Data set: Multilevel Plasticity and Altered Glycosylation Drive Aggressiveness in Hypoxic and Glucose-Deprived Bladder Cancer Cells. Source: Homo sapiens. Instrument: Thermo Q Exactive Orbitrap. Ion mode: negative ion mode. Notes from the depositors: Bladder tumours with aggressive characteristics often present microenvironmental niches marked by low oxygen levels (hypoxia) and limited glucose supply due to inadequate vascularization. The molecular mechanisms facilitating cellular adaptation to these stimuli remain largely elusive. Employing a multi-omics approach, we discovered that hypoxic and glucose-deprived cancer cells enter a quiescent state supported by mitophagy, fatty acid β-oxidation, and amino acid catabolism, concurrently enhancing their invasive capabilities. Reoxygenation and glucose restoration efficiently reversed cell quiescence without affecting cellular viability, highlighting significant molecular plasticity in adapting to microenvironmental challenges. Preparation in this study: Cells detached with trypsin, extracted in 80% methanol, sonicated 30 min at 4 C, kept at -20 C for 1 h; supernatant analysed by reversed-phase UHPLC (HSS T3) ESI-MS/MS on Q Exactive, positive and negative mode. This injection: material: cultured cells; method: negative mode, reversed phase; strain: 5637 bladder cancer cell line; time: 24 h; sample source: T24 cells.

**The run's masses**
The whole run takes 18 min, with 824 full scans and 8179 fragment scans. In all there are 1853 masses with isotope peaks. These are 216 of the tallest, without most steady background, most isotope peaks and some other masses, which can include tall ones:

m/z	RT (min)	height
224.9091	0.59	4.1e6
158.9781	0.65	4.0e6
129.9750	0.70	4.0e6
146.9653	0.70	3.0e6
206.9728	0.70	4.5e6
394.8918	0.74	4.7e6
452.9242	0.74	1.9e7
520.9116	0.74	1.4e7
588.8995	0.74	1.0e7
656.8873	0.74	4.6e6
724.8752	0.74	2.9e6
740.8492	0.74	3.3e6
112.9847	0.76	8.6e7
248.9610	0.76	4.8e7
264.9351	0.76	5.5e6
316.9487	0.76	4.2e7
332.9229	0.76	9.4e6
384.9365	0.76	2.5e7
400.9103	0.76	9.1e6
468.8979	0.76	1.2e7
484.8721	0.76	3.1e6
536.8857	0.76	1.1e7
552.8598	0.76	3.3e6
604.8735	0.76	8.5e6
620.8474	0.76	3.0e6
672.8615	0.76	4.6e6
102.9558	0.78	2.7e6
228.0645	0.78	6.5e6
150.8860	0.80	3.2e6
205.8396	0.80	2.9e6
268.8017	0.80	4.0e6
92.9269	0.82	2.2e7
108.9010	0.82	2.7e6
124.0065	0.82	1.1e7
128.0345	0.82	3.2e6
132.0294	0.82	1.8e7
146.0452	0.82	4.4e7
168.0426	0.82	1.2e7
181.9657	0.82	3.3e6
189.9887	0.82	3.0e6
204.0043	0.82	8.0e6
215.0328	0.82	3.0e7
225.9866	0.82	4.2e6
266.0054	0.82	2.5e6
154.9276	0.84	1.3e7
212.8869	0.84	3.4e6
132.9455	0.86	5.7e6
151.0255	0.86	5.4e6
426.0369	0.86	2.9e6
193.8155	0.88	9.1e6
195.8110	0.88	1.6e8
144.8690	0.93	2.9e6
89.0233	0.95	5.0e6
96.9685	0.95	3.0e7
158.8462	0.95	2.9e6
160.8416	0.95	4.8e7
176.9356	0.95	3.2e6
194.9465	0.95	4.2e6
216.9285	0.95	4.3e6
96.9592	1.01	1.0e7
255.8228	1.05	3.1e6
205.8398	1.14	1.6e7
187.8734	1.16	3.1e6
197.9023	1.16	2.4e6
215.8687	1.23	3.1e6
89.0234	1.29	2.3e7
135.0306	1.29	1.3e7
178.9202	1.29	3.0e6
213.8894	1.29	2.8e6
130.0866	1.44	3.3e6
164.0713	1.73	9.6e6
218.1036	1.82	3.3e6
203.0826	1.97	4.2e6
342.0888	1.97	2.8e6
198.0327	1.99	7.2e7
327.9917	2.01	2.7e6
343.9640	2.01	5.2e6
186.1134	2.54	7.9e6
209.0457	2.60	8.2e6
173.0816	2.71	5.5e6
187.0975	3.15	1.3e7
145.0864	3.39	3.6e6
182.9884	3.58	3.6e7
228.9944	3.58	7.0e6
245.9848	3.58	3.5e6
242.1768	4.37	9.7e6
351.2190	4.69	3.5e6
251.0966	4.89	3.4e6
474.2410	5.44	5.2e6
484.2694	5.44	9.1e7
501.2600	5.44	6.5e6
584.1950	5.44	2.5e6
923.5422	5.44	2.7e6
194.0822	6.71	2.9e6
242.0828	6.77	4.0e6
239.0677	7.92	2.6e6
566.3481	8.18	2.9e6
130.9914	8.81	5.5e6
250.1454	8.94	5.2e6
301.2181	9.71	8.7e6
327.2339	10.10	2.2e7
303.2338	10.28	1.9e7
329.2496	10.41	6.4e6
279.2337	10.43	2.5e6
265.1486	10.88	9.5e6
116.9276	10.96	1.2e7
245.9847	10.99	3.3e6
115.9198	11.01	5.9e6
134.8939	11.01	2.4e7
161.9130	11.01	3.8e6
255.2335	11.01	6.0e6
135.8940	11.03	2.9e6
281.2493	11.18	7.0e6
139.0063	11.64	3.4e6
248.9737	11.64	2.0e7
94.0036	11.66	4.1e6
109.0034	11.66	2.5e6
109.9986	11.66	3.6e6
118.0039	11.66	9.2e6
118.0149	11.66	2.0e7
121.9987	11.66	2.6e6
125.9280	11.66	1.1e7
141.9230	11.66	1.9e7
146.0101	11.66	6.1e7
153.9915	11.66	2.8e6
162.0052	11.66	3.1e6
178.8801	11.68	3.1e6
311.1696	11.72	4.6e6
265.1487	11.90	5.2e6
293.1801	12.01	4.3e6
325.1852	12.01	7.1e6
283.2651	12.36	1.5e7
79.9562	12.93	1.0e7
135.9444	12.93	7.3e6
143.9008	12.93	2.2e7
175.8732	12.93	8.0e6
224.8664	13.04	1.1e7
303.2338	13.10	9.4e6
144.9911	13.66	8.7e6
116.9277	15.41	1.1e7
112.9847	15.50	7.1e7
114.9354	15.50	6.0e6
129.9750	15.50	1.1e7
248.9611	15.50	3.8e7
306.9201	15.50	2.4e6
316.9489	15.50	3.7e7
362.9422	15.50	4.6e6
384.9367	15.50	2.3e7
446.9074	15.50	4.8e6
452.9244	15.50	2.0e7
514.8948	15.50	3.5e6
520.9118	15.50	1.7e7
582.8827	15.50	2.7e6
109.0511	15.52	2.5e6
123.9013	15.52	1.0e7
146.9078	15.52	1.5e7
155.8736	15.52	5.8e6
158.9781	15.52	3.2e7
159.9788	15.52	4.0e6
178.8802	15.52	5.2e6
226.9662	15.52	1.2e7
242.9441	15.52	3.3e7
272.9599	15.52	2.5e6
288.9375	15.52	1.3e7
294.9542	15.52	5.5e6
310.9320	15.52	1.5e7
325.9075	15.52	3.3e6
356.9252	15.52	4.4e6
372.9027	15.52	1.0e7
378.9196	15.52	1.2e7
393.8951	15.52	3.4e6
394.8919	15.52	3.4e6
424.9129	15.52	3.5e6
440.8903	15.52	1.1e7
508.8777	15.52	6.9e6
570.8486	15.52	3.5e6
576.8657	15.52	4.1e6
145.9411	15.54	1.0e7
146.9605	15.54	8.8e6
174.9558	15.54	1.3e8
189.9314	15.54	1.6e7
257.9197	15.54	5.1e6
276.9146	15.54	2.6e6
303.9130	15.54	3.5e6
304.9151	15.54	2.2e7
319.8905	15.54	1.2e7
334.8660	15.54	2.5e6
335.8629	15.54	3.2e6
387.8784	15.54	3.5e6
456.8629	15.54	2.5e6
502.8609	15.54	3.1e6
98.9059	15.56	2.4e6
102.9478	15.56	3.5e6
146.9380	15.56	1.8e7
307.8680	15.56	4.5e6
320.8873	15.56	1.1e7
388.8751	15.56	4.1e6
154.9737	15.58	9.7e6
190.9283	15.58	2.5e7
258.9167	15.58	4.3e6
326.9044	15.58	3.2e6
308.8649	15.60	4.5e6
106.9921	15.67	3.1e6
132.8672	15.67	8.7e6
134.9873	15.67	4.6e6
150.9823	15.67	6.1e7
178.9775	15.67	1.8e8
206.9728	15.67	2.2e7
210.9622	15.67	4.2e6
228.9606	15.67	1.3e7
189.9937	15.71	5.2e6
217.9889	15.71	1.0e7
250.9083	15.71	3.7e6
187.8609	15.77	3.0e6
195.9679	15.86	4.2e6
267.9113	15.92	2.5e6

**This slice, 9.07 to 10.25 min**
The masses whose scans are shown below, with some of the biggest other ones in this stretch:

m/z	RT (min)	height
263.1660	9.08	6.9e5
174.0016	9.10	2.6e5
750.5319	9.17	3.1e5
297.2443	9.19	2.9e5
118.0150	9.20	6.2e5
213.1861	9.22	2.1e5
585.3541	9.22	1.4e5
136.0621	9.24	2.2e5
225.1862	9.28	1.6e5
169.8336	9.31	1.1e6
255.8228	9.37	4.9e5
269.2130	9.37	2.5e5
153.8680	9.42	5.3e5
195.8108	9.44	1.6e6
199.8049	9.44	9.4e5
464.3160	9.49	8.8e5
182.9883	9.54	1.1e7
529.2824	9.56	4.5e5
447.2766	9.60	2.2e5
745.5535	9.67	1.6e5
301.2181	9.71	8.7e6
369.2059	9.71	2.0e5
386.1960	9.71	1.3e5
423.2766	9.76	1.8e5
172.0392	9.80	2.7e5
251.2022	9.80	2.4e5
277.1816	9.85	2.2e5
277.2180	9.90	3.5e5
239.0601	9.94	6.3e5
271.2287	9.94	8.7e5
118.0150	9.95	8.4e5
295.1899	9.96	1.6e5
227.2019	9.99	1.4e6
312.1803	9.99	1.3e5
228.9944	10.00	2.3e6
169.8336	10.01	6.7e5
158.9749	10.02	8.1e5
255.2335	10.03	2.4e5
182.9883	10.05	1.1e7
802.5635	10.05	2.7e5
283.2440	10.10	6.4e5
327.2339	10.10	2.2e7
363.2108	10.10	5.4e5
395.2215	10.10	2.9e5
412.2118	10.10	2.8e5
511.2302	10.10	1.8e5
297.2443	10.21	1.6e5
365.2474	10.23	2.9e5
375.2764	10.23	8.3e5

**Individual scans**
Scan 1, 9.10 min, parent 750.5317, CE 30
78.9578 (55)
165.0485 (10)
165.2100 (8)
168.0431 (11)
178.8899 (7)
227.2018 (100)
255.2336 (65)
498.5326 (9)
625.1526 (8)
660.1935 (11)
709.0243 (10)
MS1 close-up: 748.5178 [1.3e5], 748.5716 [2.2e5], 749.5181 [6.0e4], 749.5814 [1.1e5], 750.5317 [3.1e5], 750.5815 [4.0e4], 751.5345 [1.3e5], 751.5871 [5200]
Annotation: Likely formula C38H76NO8P ([M+HCOO]-, ion C39H77NO10P-). (p = 0.92). Likely class: Glycerophospholipids.
Peak assignments:
  168.0431 = C4H11NO4P-
  227.2018 = C14H27O2-
  255.2336 = C16H31O2-

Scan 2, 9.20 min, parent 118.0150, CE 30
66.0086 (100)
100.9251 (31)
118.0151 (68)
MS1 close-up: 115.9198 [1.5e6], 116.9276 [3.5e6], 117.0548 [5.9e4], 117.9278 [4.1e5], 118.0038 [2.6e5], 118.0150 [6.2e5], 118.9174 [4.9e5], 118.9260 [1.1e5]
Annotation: The ion is C3H4NO4-. This scan alone may not settle the call. The spectrum may be mixed.

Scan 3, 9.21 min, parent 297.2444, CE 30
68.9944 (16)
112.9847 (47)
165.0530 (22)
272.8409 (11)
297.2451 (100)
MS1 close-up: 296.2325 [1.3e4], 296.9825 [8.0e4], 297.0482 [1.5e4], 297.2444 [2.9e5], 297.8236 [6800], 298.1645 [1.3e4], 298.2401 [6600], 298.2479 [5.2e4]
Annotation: Tentative composition C18H33O3-. This scan alone may not settle the call.

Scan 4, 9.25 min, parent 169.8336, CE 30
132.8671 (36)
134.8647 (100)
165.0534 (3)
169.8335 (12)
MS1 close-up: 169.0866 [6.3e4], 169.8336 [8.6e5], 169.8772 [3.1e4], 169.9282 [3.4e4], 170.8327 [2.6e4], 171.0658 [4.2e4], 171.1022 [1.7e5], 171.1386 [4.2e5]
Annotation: Reads as inorganic or metal-containing ion. (p = 0.80)

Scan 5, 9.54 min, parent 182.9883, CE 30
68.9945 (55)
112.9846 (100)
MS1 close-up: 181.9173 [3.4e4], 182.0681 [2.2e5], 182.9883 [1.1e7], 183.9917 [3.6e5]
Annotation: Tentative composition C3HF6O2-.

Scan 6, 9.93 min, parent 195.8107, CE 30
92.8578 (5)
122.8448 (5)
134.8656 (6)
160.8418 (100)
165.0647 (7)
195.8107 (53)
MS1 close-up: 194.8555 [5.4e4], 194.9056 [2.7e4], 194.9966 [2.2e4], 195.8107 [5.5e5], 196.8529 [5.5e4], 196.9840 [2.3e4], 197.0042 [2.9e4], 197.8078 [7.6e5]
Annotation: Reads as inorganic or metal-containing ion. (p = 0.65)

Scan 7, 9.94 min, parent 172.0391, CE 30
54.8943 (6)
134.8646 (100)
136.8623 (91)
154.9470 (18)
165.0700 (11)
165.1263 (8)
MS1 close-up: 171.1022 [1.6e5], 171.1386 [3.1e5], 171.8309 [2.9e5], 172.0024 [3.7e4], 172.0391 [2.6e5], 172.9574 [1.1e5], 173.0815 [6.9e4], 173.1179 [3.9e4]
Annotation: Reads as inorganic or metal-containing ion. (p = 0.80) The spectrum may be mixed.

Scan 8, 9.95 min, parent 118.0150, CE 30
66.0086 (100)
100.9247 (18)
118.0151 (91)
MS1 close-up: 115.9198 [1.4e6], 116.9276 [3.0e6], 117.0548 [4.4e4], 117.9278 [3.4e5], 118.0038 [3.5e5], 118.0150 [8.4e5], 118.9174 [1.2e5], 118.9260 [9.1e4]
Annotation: Tentative composition C3H4NO4-. This scan alone may not settle the call.

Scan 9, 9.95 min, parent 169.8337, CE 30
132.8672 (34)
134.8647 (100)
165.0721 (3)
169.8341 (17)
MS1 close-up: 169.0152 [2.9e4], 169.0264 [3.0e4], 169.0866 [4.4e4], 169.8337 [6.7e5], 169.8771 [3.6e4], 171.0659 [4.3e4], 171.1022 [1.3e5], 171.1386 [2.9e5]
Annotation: Reads as inorganic or metal-containing ion. This scan alone may not settle the call. (p = 0.78)

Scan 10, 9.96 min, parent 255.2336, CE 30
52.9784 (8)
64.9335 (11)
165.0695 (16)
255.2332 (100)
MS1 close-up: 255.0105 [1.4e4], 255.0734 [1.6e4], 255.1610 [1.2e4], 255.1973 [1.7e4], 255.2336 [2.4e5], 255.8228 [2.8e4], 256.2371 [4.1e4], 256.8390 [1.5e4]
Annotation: Tentative composition C16H31O2-.

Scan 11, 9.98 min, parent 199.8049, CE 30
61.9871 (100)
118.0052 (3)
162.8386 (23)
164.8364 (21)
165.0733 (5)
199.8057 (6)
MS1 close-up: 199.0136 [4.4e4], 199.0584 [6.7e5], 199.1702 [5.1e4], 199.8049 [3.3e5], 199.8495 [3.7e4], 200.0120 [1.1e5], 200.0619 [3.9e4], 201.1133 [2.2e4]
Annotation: Reads as inorganic or metal-containing ion. This scan alone may not settle the call. (p = 0.77) The spectrum may be mixed.

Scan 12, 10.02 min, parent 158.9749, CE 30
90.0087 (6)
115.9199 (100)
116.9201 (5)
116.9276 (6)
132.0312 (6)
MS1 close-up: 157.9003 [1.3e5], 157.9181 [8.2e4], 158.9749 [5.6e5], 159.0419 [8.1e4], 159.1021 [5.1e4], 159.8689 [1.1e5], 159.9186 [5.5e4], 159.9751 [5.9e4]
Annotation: Reads as inorganic or metal-containing ion. (p = 0.80)

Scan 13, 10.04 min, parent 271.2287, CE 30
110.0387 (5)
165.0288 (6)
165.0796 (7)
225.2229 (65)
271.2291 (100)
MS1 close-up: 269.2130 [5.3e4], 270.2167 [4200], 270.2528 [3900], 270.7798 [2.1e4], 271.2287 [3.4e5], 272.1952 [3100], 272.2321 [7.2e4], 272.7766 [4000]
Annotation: The ion is C16H31O3-. (p = 0.92). Likely class: Fatty Acyls.
Peak assignments:
  225.2229 = C15H29O-
  271.2291 = precursor

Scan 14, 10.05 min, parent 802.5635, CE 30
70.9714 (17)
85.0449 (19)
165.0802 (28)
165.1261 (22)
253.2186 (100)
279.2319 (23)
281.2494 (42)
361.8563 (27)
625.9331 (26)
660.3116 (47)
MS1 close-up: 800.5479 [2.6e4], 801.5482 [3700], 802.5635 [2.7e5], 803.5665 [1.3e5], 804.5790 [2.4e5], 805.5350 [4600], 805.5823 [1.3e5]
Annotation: Tentative composition C43H81NO10P-. This scan alone may not settle the call.

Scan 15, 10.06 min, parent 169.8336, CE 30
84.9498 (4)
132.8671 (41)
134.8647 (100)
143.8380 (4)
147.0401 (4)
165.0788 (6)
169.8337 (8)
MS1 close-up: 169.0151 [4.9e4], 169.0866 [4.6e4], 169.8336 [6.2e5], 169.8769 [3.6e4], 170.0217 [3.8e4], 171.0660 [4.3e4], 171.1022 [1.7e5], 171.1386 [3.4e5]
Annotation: Reads as inorganic or metal-containing ion. (p = 0.80)

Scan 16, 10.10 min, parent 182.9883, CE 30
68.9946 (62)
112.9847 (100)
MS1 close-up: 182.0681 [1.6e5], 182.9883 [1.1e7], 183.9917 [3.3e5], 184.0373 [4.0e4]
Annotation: The ion is C3HF6O2-.

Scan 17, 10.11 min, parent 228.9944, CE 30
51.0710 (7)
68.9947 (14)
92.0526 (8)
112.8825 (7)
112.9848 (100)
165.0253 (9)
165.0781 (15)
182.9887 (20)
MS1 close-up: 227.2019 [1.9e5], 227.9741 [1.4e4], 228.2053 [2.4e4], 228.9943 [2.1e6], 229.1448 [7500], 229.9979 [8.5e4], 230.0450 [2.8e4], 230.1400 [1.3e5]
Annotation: Tentative composition C4H3F6O4-. This scan alone may not settle the call.

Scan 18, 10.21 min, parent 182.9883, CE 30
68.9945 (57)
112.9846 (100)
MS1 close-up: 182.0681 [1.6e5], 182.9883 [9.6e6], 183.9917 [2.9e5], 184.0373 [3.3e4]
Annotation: The ion is C3HF6O2-. This scan alone may not settle the call.

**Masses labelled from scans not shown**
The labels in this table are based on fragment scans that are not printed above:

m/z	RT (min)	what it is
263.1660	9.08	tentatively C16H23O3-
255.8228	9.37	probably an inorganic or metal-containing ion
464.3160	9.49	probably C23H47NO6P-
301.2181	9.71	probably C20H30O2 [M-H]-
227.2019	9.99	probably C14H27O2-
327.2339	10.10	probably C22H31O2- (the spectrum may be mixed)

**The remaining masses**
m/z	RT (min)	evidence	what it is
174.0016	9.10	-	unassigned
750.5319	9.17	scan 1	probably C38H76NO8P [M+HCOO]-
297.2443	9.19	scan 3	tentatively C18H33O3-
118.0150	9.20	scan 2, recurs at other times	probably C3H4NO4- (the spectrum may be mixed) (perhaps background, or a peak's tail)
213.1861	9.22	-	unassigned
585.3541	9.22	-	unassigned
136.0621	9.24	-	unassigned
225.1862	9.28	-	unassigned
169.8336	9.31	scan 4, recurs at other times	probably an inorganic or metal-containing ion (perhaps background, or a peak's tail)
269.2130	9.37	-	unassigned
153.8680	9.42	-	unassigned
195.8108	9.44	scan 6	probably an inorganic or metal-containing ion
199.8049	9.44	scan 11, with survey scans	probably an isotope peak of 197.8079
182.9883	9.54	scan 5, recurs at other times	tentatively C3HF6O2- (perhaps background, or a peak's tail)
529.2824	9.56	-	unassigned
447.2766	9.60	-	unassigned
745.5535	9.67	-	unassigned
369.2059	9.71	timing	probably [M-H+HCOONa]- of the molecule that gives 301.2181 (C20H30O2)
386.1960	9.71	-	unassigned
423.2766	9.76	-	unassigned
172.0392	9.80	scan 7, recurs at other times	probably an inorganic or metal-containing ion (perhaps background, or a peak's tail)
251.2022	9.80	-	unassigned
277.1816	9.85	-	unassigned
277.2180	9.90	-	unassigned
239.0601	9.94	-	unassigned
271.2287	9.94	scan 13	C16H31O3-
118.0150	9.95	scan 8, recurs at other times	tentatively C3H4NO4- (perhaps background, or a peak's tail)
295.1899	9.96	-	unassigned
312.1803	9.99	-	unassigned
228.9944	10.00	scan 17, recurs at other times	tentatively C4H3F6O4- (perhaps background, or a peak's tail)
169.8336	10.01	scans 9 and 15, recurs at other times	probably an inorganic or metal-containing ion (perhaps background, or a peak's tail)
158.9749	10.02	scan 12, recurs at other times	probably an inorganic or metal-containing ion (perhaps background, or a peak's tail)
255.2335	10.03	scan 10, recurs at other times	tentatively C16H31O2- (perhaps background, or a peak's tail)
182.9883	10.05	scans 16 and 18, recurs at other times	probably C3HF6O2- (perhaps background, or a peak's tail)
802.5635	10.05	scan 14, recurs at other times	tentatively C43H81NO10P- (perhaps background, or a peak's tail)
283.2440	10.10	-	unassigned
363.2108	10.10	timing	probably [M+Cl]- of the molecule that gives 327.2339 (C22H32O2)
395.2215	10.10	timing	probably [M-H+HCOONa]- of the molecule that gives 327.2339 (C22H32O2)
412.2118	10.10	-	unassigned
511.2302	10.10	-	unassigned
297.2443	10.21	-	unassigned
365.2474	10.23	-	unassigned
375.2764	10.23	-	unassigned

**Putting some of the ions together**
- At 9.71 min, 2 masses probably come from one molecule, C20H30O2: 301.2181 [M-H]- and 369.2059 [M-H+HCOONa]-.
- At 10.10 min, 3 masses probably come from one molecule, C22H32O2: 327.2339 [M-H]-, 363.2108 [M+Cl]- and 395.2215 [M-H+HCOONa]-.